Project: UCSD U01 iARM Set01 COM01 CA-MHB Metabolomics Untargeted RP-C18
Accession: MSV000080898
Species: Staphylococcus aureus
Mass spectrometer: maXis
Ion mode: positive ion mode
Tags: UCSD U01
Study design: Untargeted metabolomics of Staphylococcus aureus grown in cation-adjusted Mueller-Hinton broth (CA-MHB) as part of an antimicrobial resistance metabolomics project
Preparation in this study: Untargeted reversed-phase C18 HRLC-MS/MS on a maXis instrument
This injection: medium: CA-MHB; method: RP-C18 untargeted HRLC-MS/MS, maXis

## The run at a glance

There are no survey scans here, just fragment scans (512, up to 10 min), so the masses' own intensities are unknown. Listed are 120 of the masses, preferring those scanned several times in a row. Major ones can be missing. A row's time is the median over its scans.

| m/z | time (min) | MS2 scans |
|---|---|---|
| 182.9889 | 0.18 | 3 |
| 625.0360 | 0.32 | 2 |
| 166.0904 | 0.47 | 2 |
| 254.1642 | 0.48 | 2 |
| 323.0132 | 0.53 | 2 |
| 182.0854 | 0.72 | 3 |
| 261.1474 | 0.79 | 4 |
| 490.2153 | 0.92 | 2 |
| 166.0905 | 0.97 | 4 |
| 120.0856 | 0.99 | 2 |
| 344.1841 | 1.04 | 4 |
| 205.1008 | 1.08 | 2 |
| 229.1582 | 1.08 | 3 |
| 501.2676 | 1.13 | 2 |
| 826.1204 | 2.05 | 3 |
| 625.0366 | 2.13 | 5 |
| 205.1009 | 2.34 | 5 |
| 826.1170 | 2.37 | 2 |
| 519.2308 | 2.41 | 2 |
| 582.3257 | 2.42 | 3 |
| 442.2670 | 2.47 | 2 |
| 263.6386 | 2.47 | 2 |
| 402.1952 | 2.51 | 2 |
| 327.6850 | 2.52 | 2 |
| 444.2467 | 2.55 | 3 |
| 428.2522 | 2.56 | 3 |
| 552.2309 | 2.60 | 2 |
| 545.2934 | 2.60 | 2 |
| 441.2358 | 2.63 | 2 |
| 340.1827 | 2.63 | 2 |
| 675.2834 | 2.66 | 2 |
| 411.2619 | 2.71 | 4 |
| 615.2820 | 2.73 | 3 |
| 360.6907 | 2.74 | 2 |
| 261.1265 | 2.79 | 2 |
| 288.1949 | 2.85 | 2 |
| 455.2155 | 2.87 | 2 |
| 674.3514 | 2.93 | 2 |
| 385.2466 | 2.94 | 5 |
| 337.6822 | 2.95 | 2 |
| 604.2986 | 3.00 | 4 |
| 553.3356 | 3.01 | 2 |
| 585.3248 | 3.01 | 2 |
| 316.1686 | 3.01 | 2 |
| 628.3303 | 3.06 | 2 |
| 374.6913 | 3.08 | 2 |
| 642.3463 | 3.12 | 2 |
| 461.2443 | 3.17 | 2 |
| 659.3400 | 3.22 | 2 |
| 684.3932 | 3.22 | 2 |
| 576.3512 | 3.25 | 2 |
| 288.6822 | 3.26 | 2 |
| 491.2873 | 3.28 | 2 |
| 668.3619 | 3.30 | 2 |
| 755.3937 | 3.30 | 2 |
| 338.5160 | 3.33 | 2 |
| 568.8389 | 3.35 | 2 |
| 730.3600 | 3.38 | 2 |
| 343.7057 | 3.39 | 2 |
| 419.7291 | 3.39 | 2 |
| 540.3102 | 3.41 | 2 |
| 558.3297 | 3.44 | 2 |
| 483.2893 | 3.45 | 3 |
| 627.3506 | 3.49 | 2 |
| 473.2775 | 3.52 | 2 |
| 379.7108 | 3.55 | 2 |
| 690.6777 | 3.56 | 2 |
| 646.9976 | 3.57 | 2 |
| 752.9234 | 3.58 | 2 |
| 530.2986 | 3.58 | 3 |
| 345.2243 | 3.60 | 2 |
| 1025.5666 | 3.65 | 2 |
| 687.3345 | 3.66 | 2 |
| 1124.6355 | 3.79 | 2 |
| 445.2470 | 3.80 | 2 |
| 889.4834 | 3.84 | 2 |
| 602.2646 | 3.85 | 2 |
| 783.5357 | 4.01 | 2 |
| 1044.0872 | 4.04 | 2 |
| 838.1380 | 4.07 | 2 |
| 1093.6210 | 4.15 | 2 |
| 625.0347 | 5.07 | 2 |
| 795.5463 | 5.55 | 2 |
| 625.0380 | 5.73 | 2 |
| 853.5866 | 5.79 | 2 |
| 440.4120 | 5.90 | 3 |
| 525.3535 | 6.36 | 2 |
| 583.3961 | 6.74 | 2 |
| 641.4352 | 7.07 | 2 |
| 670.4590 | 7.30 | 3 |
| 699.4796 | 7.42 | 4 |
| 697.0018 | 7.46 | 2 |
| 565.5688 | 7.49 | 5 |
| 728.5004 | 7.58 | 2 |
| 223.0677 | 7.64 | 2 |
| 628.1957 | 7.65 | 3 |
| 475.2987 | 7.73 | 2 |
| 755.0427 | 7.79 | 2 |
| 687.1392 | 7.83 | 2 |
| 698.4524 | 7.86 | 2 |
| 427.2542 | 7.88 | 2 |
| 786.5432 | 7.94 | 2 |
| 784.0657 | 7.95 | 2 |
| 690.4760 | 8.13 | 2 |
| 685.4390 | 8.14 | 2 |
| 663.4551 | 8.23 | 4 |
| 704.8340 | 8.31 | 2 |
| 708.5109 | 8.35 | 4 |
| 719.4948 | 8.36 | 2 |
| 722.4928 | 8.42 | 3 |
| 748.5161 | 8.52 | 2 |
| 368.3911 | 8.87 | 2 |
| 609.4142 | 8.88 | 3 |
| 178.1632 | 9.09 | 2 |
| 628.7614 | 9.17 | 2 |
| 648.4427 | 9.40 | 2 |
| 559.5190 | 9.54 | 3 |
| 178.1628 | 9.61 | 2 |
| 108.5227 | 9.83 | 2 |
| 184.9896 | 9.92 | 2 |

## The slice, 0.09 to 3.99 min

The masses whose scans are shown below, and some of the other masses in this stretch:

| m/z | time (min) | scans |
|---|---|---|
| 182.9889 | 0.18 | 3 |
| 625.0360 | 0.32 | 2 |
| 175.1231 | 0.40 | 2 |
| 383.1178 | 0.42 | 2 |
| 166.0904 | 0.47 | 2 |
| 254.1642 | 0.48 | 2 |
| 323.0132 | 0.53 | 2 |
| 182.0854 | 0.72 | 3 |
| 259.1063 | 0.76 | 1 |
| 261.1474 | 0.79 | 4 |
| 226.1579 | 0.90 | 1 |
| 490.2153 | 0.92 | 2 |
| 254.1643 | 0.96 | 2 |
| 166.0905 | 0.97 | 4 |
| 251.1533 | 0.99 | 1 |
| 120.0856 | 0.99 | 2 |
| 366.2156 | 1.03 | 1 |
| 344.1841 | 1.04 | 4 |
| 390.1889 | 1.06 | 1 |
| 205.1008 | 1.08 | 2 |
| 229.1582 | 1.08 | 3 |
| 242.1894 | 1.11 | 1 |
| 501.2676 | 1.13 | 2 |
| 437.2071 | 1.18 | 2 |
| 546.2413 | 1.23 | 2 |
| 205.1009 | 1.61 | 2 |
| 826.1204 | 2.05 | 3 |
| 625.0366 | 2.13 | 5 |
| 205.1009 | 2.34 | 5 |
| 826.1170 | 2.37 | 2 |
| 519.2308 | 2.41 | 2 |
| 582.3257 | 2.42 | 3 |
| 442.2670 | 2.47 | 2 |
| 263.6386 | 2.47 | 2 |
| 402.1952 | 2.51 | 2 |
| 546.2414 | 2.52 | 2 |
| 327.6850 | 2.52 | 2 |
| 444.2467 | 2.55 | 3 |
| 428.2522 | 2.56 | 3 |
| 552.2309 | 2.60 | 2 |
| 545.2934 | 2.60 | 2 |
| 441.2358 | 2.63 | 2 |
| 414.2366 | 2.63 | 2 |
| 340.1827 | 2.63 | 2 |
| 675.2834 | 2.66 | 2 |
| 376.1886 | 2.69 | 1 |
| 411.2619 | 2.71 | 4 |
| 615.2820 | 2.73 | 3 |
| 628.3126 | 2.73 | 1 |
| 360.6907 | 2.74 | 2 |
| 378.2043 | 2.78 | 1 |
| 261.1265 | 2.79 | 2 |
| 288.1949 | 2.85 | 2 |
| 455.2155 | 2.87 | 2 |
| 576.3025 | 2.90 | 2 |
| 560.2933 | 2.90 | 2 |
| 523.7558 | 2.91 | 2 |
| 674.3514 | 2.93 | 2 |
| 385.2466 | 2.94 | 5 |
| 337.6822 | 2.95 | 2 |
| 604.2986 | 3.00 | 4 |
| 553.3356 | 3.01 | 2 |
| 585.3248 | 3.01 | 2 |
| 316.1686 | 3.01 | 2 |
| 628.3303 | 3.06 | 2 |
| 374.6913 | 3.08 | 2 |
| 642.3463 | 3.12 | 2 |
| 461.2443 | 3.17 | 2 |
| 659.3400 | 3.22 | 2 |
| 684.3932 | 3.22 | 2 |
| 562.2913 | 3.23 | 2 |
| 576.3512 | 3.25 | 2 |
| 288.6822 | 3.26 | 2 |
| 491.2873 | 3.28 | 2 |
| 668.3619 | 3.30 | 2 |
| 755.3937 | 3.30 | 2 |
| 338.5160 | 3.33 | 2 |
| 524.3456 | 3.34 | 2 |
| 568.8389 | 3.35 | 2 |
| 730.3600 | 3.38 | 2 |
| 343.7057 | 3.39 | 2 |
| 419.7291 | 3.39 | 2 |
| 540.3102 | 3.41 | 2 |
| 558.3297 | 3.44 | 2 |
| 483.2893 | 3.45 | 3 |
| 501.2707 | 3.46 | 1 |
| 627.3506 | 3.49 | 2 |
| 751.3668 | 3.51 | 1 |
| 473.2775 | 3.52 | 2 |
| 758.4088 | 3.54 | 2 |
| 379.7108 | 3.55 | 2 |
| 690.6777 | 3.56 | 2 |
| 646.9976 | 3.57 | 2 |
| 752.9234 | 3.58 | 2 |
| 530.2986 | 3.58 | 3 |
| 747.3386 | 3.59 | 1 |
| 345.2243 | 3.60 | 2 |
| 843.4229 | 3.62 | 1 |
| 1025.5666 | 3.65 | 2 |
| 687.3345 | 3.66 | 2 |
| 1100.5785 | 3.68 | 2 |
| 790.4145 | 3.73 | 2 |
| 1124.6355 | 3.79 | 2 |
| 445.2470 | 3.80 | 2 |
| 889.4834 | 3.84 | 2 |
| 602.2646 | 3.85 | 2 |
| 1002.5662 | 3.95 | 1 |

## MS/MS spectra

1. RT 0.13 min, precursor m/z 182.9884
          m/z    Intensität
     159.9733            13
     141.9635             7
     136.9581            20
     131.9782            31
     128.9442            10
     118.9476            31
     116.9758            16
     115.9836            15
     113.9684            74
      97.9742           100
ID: Reads as inorganic or metal-containing ion. A better scan would help confirm this. Estimated probability 0.68.

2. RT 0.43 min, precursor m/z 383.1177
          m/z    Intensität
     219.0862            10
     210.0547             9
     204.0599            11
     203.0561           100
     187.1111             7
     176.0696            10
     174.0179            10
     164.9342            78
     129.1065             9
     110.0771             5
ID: Best ion formula, uncertain: C12H24NaO12+. A better scan would help confirm this. Estimated probability 0.84.
Fragment ions:
m/z 203.0561 C8H11O6+
m/z 219.0862 C9H15O6+

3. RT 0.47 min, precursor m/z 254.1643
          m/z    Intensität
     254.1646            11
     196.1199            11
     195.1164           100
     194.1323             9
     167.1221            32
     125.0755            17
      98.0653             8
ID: Best ion formula, uncertain: C11H20N5O2+. A better scan would help confirm this. Much of the strong signal is not assigned to this ion.

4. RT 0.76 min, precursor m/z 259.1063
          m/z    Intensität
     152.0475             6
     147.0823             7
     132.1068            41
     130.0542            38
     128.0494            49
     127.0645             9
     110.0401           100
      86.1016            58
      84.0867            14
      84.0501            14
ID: Best ion formula, uncertain: C9H15N4O5+. Much of the strong signal is not assigned to this ion.

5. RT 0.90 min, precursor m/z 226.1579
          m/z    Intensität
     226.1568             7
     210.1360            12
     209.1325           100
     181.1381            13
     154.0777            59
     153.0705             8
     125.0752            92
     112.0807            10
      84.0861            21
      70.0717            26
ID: Best ion formula, uncertain: C11H20N3O2+. A better scan would help confirm this. Much of the strong signal is not assigned to this ion.

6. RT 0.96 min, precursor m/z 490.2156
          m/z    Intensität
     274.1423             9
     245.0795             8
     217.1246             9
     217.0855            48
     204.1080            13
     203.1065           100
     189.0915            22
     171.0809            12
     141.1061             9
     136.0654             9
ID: Best ion formula, uncertain: C19H32N5O10+. Estimated probability 0.69.
Fragment ions:
m/z 171.0809 C12H11O+
m/z 189.0915 C12H13O2+
m/z 203.1065 C13H15O2+
m/z 217.0855 C13H13O3+

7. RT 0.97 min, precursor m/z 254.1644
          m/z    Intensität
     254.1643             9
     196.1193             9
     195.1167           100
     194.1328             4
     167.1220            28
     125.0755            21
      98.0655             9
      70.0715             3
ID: Best ion formula, uncertain: C11H20N5O2+. A better scan would help confirm this. Much of the strong signal is not assigned to this ion.

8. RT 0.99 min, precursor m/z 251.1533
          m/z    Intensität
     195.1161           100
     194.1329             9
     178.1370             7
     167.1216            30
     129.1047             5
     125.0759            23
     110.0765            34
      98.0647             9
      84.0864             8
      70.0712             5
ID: Best ion formula, uncertain: C12H19N4O2+. A better scan would help confirm this. Much of the strong signal is not assigned to this ion.

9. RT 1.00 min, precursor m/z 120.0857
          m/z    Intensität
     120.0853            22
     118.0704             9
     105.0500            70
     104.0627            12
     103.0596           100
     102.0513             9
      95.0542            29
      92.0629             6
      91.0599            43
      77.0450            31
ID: Best ion formula, uncertain: C5H14NS+. This spectrum alone may not be enough to confirm it. Much of the strong signal is not assigned to this ion.

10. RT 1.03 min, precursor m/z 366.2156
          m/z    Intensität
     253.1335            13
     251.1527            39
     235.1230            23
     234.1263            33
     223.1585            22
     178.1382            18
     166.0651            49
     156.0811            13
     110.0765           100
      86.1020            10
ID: Likely formula C17H27N5O4 ([M+H]+, ion C17H28N5O4+). A better scan would help confirm this. Estimated probability 0.92.
Fragment ions:
m/z 156.0811 C11H10N+
m/z 166.0651 C12H8N+
m/z 235.1230 C16H15N2+
m/z 253.1335 C16H17N2O+
Possible structures for C17H27N5O4 [M+H]+ (probability):
0.42 CC(C)CC(N)C(=O)NC(Cc1cnc[nH]1)C(=O)N1CCCC1C(=O)O
0.10 CCC(C)C(N)C(=O)NC(Cc1cnc[nH]1)C(=O)N1CCCC1C(=O)O
0.48 none of these

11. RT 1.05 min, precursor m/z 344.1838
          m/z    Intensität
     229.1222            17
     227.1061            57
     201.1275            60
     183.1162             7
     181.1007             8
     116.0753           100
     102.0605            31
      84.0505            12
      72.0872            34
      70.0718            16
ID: Best ion formula, uncertain: C15H26N3O6+. Much of the strong signal is not assigned to this ion.

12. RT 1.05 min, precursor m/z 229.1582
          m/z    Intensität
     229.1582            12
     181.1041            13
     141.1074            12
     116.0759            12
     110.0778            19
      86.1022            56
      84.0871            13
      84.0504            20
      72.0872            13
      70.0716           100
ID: Best ion formula, uncertain: C16H21O+. Possibly formed in the source. Much of the strong signal is not assigned to this ion.

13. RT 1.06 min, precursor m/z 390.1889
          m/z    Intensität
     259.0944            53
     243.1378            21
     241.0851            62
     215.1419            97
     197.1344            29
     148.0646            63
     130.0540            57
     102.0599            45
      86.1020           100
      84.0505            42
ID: Likely formula C16H27N3O8 ([M+H]+, ion C16H28N3O8+). A better scan would help confirm this. Estimated probability 0.91.
Fragment ions:
m/z 241.0851 C15H13O3+
m/z 259.0944 C10H15N2O6+
Possible structures for C16H27N3O8 [M+H]+ (probability):
0.07 Ile-Glu-Glu, CCC(C)C(N)C(=O)NC(CCC(=O)O)C(=O)NC(CCC(=O)O)C(=O)O
0.07 Leu-Glu-Glu, CC(C)CC(N)C(=O)NC(CCC(=O)O)C(=O)NC(CCC(=O)O)C(=O)O
0.86 none of these

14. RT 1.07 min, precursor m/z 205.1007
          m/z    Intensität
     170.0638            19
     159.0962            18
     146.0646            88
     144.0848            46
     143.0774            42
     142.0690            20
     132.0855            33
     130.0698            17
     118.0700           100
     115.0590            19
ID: Likely formula C11H12N2O2 ([M+H]+, ion C11H13N2O2+). Much of the strong signal is not assigned to this ion.

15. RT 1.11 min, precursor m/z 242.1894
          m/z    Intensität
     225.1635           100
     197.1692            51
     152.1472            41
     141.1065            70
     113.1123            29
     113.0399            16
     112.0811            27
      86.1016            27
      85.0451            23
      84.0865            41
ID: Unknown.

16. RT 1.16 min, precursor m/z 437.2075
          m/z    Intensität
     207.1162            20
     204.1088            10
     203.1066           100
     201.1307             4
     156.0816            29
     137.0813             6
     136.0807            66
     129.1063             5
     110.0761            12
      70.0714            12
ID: Best ion formula, uncertain: C20H29N4O7+. A better scan would help confirm this. Estimated probability 0.71.
Fragment ions:
m/z 156.0816 C11H10N+
m/z 203.1066 C13H15O2+
m/z 207.1162 C16H15+

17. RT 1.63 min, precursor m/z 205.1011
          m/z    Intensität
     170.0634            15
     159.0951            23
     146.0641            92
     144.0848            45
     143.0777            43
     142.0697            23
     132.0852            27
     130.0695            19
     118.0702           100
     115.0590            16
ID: Mass differences fit H2O + NH3 to 170.0634, CH2O2 to 159.0951, C2H5NO2 to 130.0695.

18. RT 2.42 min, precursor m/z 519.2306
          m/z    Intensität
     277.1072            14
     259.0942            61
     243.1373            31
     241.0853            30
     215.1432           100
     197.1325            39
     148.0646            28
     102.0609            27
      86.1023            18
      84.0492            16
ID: Likely formula C21H34N4O11 ([M+H]+, ion C21H35N4O11+). A better scan would help confirm this. Estimated probability 0.90.
Fragment ions:
m/z 197.1325 C15H17+
m/z 215.1432 C15H19O+
m/z 241.0853 C15H13O3+
m/z 243.1373 C16H19O2+
m/z 259.0942 C10H15N2O6+
Possible structures for C21H34N4O11 [M+H]+ (probability):
0.12 CC(C)CC(NC(=O)C(N)CCC(=O)O)C(=O)NC(CCC(=O)O)C(=O)NC(CCC(=O)O)C(=O)O (in silico)
0.88 none of these

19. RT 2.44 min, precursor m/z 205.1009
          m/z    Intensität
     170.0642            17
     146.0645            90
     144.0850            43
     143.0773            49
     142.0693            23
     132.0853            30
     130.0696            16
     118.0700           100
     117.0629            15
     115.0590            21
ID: Likely formula C11H12N2O2 ([M+H]+, ion C11H13N2O2+). Much of the strong signal is not assigned to this ion.

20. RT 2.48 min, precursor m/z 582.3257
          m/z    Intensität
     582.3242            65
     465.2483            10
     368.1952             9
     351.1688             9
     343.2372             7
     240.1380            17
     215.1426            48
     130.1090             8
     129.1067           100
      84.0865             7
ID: Likely formula C26H43N7O8 ([M+H]+, ion C26H44N7O8+).

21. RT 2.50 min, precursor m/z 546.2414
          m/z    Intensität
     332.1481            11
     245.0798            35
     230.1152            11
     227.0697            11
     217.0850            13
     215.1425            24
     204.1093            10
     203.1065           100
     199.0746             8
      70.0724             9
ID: Likely formula C22H35N5O11 ([M+H]+, ion C22H36N5O11+). Estimated probability 0.89.
Fragment ions:
m/z 199.0746 C13H11O2+
m/z 203.1065 C13H15O2+
m/z 215.1425 C15H19O+
m/z 217.0850 C13H13O3+
m/z 227.0697 C14H11O3+
Possible structures for C22H35N5O11 [M+H]+ (probability):
0.13 CC(C)C(NC(=O)C(CCC(=O)O)NC(=O)C(N)CC(=O)O)C(=O)N1CCCC1C(=O)NC(CO)C(=O)O (in silico)
0.04 CC(C)C(NC(=O)C(CC(=O)O)NC(=O)C(N)CCC(=O)O)C(=O)N1CCCC1C(=O)NC(CO)C(=O)O (in silico)
0.83 none of these

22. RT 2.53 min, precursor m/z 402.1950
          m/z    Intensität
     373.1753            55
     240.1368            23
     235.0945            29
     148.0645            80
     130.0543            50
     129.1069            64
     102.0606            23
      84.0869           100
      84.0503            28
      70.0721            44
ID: No confident match or formula.

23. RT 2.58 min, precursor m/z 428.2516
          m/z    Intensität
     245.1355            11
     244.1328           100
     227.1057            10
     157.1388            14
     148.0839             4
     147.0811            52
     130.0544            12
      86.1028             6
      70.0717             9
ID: Composition C19H34N5O6+; not identified further. A better scan would help confirm this.

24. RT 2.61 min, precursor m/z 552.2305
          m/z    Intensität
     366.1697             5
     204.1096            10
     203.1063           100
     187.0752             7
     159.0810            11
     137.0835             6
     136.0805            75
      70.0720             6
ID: [M+H]+ of C24H33N5O10; a weak lead is CC(NC(=O)C(N)CC(=O)O)C(=O)NC(Cc1ccc(O)cc1)C(=O)N1CCCC1C(=O)NC(CO)C(=O)O or something close to it. Estimated probability 0.55. Class: Polypeptides.
Fragment ions:
m/z 159.0810 C11H11O+
m/z 187.0752 C12H11O2+
m/z 203.1063 C13H15O2+
m/z 366.1697 C22H24NO4+

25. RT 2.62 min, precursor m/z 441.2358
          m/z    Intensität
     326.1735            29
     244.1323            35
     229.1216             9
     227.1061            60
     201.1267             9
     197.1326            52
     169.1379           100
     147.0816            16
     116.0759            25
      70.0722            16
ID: Likely formula C20H32N4O7 ([M+H]+, ion C20H33N4O7+). A better scan would help confirm this. Estimated probability 0.92.
Fragment ions:
m/z 147.0816 C10H11O+
m/z 197.1326 C15H17+
m/z 201.1267 C14H17O+
m/z 227.1061 C15H15O2+
m/z 229.1216 C15H17O2+
m/z 244.1323 C15H18NO2+
Possible structures for C20H32N4O7 [M+H]+ (probability):
0.13 CC(C)C(NC(=O)C1CCCN1)C(=O)NC(CCC(=O)O)C(=O)N1CCCC1C(=O)O (in silico)
0.87 none of these

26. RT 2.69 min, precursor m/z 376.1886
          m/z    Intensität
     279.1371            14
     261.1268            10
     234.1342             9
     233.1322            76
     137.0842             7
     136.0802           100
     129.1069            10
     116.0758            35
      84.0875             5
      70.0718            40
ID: Composition C19H26N3O5+; not identified further. Much of the strong signal is not assigned to this ion.

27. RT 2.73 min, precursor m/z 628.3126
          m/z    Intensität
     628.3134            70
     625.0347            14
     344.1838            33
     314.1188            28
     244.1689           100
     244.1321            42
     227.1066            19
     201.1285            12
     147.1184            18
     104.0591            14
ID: Likely formula C27H45N7O8S ([M+H]+, ion C27H46N7O8S+). Estimated probability 0.81.
Fragment ions:
m/z 201.1285 C14H17O+
m/z 244.1689 C16H22NO+
m/z 628.3134 C27H46N7O8S+ (precursor)
Possible structures for C27H45N7O8S [M+H]+ (probability):
0.19 CSCCC(NC(=O)C(C)NC(=O)C1CCC(=O)N1)C(=O)NC(C)C(=O)N1CCCC1C(=O)NC(CCCCN)C(=O)O (in silico)
0.81 none of these

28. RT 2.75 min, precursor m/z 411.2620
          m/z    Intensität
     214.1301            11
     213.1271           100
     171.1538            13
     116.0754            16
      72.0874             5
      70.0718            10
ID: [M+H]+ of C20H34N4O5; a weak lead is CC(C)C(N)C(=O)NC(C(=O)N1CCCC1C(=O)N1CCCC1C(=O)O)C(C)C or something close to it. Estimated probability 0.63. Class: Polypeptides. A better scan would help confirm this.
Fragment ions:
m/z 213.1271 C15H17O+

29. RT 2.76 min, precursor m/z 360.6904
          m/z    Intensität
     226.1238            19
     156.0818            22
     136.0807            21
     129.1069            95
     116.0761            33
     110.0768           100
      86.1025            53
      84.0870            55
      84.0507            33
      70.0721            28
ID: No confident match or formula.

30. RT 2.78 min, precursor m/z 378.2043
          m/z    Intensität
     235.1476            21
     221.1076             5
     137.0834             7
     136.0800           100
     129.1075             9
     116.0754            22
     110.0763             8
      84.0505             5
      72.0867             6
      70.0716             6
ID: Best ion formula, uncertain: C19H28N3O5+. This spectrum alone may not be enough to confirm it. Much of the strong signal is not assigned to this ion.

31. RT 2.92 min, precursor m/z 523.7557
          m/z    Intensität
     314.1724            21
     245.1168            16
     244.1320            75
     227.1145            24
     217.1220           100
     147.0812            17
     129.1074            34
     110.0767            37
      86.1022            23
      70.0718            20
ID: Unknown.

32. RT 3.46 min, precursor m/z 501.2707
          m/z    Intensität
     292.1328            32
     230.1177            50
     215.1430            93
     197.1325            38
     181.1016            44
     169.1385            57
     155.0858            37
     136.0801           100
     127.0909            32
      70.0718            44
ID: Best ion formula, uncertain: C21H37N6O8+. This spectrum alone may not be enough to confirm it. Estimated probability 0.53.
Fragment ions:
m/z 155.0858 C12H11+
m/z 181.1016 C14H13+
m/z 197.1325 C15H17+
m/z 215.1430 C15H19O+
m/z 230.1177 C14H16NO2+

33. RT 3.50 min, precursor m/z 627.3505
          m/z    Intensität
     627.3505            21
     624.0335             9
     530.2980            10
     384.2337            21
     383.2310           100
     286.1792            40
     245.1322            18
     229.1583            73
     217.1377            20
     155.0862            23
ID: Likely Isoleucine, L-prolyl-phenylalanyl-prolylglycyl-prolyl-, CCC(C)C(NC(=O)C1CCCN1C(=O)CNC(=O)C1CCCN1C(=O)C(Cc1ccccc1)NC(=O)C1CCCN1)C(=O)O or a close isomer (C32H46N6O7, [M+H]+). Estimated probability 0.71. Class: Polypeptides.
Fragment ions:
m/z 155.0862 C12H11+
m/z 229.1583 C16H21O+
m/z 245.1322 C19H17+
m/z 286.1792 C18H24NO2+
m/z 530.2980 C27H40N5O6+ (loss of C5H7NO)
m/z 627.3505 C32H47N6O7+ (precursor)

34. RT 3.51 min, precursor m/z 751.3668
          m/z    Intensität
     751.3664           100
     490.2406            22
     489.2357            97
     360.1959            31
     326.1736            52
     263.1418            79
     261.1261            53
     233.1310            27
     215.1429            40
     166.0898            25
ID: Likely CC(C)C(NC(=O)C1CCCN1C(=O)C(N)Cc1ccc(O)cc1)C(=O)NC(CCC(=O)O)C(=O)N1CCCC1C(=O)NC(Cc1ccccc1)C(=O)O or a close isomer (C38H50N6O10, [M+H]+). Estimated probability 0.75. Class: Carboxylic acids and derivatives.
Fragment ions:
m/z 215.1429 C15H19O+
m/z 233.1310 C18H17+
m/z 751.3664 C38H51N6O10+ (precursor)

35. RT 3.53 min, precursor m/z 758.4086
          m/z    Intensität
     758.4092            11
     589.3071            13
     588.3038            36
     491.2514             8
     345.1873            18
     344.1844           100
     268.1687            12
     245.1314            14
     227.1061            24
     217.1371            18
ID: Likely formula C37H55N7O10 ([M+H]+, ion C37H56N7O10+). Estimated probability 0.88. Class: Carboxylic acids and derivatives.
Fragment ions:
m/z 227.1061 C15H15O2+
m/z 245.1314 C19H17+
m/z 268.1687 C18H22NO+
m/z 758.4092 C37H56N7O10+ (precursor)
Possible structures for C37H55N7O10 [M+H]+ (probability):
0.22 CC(NC(=O)C(N)C(C)C)C(=O)N1CCCC1C(=O)NC(Cc1ccccc1)C(=O)N1CCCC1C(=O)NC(CCC(=O)O)C(=O)NC(C(=O)O)C(C)C (in silico)
0.78 none of these

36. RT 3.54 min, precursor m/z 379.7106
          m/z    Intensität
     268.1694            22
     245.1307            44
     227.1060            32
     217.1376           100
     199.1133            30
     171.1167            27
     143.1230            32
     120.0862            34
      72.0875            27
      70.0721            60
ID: No confident match or formula.

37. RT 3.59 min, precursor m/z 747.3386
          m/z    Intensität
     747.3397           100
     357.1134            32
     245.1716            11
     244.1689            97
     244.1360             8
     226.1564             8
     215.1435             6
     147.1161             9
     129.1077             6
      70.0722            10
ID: Best ion formula, uncertain: C30H51N8O12S+. This spectrum alone may not be enough to confirm it. Estimated probability 0.55.
Fragment ions:
m/z 147.1161 C11H15+
m/z 215.1435 C15H19O+
m/z 244.1689 C16H22NO+
m/z 747.3397 C30H51N8O12S+ (precursor)

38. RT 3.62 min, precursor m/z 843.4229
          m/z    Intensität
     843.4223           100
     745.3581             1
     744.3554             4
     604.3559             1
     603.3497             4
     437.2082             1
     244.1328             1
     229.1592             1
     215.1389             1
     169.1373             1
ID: Likely formula C38H60N8O12 ([M+Na]+, ion C38H60N8NaO12+). This ion alone may not settle the call. Estimated probability 0.85.
Fragment ions:
m/z 215.1389 C10H19N2O3+
m/z 229.1592 C16H21O+
m/z 843.4223 C38H60N8NaO12+ (precursor)

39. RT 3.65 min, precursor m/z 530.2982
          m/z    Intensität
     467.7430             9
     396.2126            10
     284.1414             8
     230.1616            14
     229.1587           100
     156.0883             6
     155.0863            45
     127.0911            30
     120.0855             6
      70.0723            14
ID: [M+H]+ of C27H39N5O6; a weak lead is CCC(C)C(NC(=O)C1CCCN1C(=O)C(Cc1ccccc1)NC(=O)C1CCCN1C(=O)CN)C(=O)O or something close to it. Estimated probability 0.52.
Fragment ions:
m/z 155.0863 C12H11+
m/z 229.1587 C16H21O+
m/z 396.2126 C19H30N3O6+
Possible structures for C27H39N5O6 [M+H]+ (probability):
0.20 CCC(C)C(NC(=O)C1CCCN1C(=O)C(Cc1ccccc1)NC(=O)C1CCCN1C(=O)CN)C(=O)O
0.13 CC(C)CC(NC(=O)C1CCCN1C(=O)C(Cc1ccccc1)NC(=O)C1CCCN1C(=O)CN)C(=O)O
0.67 none of these

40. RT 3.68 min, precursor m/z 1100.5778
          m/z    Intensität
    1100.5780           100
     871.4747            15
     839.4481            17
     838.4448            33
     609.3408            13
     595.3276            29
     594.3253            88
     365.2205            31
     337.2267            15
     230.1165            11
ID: Composition C55H78N11O13+; not identified further. Estimated probability 0.98. Class: Carboxylic acids and derivatives.
Fragment ions:
m/z 337.2267 C22H29N2O+
m/z 1100.5780 C55H78N11O13+ (precursor)

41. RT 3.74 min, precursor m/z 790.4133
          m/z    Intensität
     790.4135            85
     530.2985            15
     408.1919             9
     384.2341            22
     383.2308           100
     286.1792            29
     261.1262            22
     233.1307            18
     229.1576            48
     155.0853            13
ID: Likely CCC(C)C(NC(=O)C1CCCN1C(=O)CNC(=O)C1CCCN1C(=O)C(Cc1ccccc1)NC(=O)C1CCCN1C(=O)C(N)Cc1ccc(O)cc1)C(=O)O or a close isomer (C41H55N7O9, [M+H]+). Estimated probability 0.71.
Fragment ions:
m/z 155.0853 C12H11+
m/z 790.4135 C41H56N7O9+ (precursor)

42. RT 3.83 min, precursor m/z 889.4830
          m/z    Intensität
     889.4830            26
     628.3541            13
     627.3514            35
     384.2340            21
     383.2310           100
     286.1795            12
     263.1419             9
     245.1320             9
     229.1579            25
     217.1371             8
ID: [M+H]+ of C46H64N8O10; a weak lead is CCC(C)C(NC(=O)C1CCCN1C(=O)CNC(=O)C1CCCN1C(=O)C(Cc1ccccc1)NC(=O)C1CCCN1C(=O)C(Cc1ccc(O)cc1)NC(=O)C(N)C(C)C)C(=O)O or something close to it. Estimated probability 0.51.
Fragment ions:
m/z 229.1579 C16H21O+
m/z 889.4830 C46H65N8O10+ (precursor)
Possible structures for C46H64N8O10 [M+H]+ (probability):
0.38 CCC(C)C(NC(=O)C1CCCN1C(=O)CNC(=O)C1CCCN1C(=O)C(Cc1ccccc1)NC(=O)C1CCCN1C(=O)C(Cc1ccc(O)cc1)NC(=O)C(N)C(C)C)C(=O)O
0.62 none of these

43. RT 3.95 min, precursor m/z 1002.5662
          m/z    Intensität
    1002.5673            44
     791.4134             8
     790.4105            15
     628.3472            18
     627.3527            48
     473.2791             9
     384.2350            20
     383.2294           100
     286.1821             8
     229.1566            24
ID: Likely formula C52H75N9O11 ([M+H]+, ion C52H76N9O11+). Estimated probability 0.87.
Fragment ions:
m/z 229.1566 C11H21N2O3+
m/z 1002.5673 C52H76N9O11+ (precursor)

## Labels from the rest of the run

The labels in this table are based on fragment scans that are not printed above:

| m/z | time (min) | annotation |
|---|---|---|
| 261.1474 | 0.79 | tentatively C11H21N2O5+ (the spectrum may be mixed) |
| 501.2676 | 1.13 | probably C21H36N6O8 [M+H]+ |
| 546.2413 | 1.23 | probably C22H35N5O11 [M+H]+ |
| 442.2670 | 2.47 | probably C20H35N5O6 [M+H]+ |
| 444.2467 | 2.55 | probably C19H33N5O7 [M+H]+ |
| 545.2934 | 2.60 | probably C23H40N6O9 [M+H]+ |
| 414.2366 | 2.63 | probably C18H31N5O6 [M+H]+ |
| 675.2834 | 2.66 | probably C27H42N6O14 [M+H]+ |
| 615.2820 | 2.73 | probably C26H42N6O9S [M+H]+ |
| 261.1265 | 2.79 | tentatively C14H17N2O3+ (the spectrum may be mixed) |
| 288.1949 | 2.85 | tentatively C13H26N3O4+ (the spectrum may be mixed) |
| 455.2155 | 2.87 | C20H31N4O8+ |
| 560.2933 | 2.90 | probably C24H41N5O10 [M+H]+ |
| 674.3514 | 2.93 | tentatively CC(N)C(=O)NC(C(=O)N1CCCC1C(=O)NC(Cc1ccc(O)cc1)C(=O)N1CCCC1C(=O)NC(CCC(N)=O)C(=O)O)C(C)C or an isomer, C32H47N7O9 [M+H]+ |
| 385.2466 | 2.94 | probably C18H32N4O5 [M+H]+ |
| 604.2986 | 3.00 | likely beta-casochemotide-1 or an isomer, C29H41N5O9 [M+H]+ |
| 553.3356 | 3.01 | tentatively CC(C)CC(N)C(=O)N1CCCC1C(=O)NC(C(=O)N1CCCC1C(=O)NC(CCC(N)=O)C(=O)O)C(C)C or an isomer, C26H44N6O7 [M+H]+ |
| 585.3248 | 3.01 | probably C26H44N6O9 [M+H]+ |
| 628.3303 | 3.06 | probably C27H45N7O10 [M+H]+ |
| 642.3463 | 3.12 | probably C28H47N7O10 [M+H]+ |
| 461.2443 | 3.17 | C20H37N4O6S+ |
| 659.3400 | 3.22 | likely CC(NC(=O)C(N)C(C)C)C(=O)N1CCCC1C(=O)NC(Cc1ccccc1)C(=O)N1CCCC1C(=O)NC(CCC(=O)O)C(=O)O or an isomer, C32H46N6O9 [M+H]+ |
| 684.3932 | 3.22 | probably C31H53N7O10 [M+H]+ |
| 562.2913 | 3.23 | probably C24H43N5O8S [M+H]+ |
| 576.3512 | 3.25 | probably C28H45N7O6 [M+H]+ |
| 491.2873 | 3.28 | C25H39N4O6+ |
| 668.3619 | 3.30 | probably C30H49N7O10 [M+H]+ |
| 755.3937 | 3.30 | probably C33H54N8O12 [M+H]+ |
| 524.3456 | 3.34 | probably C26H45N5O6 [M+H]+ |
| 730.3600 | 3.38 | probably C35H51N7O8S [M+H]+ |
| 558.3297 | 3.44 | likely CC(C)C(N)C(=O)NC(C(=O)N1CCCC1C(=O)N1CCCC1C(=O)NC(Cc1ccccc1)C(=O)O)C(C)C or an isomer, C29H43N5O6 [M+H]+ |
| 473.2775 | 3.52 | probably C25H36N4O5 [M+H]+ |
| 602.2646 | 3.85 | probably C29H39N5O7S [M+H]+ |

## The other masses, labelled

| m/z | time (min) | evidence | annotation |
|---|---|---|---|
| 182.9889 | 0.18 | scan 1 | probably an inorganic or metal-containing ion |
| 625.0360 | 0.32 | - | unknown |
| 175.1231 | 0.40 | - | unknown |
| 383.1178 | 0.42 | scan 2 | tentatively C12H24NaO12+ |
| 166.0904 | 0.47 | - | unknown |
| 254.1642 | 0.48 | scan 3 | tentatively C11H20N5O2+ (the spectrum may be mixed) |
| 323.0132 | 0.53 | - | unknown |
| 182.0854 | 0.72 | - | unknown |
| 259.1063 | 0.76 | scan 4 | tentatively C9H15N4O5+ (the spectrum may be mixed) |
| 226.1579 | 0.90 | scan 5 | tentatively C11H20N3O2+ (the spectrum may be mixed) |
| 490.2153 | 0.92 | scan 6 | tentatively C19H32N5O10+ |
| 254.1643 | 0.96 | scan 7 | tentatively C11H20N5O2+ (the spectrum may be mixed) |
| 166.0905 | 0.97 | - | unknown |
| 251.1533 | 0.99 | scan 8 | tentatively C12H19N4O2+ (the spectrum may be mixed) |
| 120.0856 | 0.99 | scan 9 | tentatively C5H14NS+ (the spectrum may be mixed) |
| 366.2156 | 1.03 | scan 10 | probably C17H27N5O4 [M+H]+ |
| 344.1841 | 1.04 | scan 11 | tentatively C15H26N3O6+ (the spectrum may be mixed) |
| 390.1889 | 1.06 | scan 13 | probably C16H27N3O8 [M+H]+ |
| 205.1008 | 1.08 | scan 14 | probably C11H12N2O2 [M+H]+ (the spectrum may be mixed) |
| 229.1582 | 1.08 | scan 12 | tentatively C16H21O+ (the spectrum may be mixed) |
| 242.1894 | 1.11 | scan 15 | unknown |
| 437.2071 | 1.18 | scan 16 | tentatively C20H29N4O7+ |
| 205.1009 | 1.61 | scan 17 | unknown |
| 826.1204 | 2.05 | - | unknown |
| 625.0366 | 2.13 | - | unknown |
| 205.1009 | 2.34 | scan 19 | probably C11H12N2O2 [M+H]+ (the spectrum may be mixed) |
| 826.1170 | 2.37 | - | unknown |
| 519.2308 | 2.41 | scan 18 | probably C21H34N4O11 [M+H]+ |
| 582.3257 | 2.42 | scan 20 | probably C26H43N7O8 [M+H]+ |
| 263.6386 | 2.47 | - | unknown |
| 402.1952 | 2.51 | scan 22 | unknown |
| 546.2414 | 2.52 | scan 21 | probably C22H35N5O11 [M+H]+ |
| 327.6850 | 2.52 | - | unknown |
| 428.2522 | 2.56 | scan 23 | probably C19H34N5O6+ |
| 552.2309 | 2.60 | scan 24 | tentatively CC(NC(=O)C(N)CC(=O)O)C(=O)NC(Cc1ccc(O)cc1)C(=O)N1CCCC1C(=O)NC(CO)C(=O)O or an isomer, C24H33N5O10 [M+H]+ |
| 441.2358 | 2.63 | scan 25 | probably C20H32N4O7 [M+H]+ |
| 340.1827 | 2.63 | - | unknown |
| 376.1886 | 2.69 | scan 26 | probably C19H26N3O5+ (the spectrum may be mixed) |
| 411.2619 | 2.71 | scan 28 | tentatively CC(C)C(N)C(=O)NC(C(=O)N1CCCC1C(=O)N1CCCC1C(=O)O)C(C)C or an isomer, C20H34N4O5 [M+H]+ |
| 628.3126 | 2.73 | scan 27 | probably C27H45N7O8S [M+H]+ |
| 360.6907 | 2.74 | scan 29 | unknown |
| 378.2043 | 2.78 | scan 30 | tentatively C19H28N3O5+ (the spectrum may be mixed) |
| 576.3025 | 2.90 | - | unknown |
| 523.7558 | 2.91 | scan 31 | unknown |
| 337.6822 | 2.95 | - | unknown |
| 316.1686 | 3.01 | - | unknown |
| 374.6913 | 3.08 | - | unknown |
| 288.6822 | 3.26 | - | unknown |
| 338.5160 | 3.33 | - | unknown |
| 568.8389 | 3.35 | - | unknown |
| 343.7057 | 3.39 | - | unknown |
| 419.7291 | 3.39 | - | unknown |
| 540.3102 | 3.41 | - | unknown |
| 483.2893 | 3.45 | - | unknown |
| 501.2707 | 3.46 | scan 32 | tentatively C21H37N6O8+ |
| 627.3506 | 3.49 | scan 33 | likely Isoleucine, L-prolyl-phenylalanyl-prolylglycyl-prolyl- or an isomer, C32H46N6O7 [M+H]+ |
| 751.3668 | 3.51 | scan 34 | likely CC(C)C(NC(=O)C1CCCN1C(=O)C(N)Cc1ccc(O)cc1)C(=O)NC(CCC(=O)O)C(=O)N1CCCC1C(=O)NC(Cc1ccccc1)C(=O)O or an isomer, C38H50N6O10 [M+H]+ |
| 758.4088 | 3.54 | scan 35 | probably C37H55N7O10 [M+H]+ |
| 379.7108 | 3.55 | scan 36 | unknown |
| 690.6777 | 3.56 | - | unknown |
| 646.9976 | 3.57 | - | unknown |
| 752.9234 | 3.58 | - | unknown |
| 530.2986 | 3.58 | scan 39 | tentatively CCC(C)C(NC(=O)C1CCCN1C(=O)C(Cc1ccccc1)NC(=O)C1CCCN1C(=O)CN)C(=O)O or an isomer, C27H39N5O6 [M+H]+ |
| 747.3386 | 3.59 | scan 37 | tentatively C30H51N8O12S+ |
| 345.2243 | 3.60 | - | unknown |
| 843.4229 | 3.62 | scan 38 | probably C38H60N8O12 [M+Na]+ |
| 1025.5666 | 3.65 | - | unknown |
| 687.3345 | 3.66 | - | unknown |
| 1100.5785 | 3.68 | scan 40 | C55H78N11O13+ |
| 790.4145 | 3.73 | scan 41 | likely CCC(C)C(NC(=O)C1CCCN1C(=O)CNC(=O)C1CCCN1C(=O)C(Cc1ccccc1)NC(=O)C1CCCN1C(=O)C(N)Cc1ccc(O)cc1)C(=O)O or an isomer, C41H55N7O9 [M+H]+ |
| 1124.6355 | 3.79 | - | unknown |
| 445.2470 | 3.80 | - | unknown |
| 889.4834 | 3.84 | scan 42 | tentatively CCC(C)C(NC(=O)C1CCCN1C(=O)CNC(=O)C1CCCN1C(=O)C(Cc1ccccc1)NC(=O)C1CCCN1C(=O)C(Cc1ccc(O)cc1)NC(=O)C(N)C(C)C)C(=O)O or an isomer, C46H64N8O10 [M+H]+ |
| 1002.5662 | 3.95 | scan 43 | probably C52H75N9O11 [M+H]+ |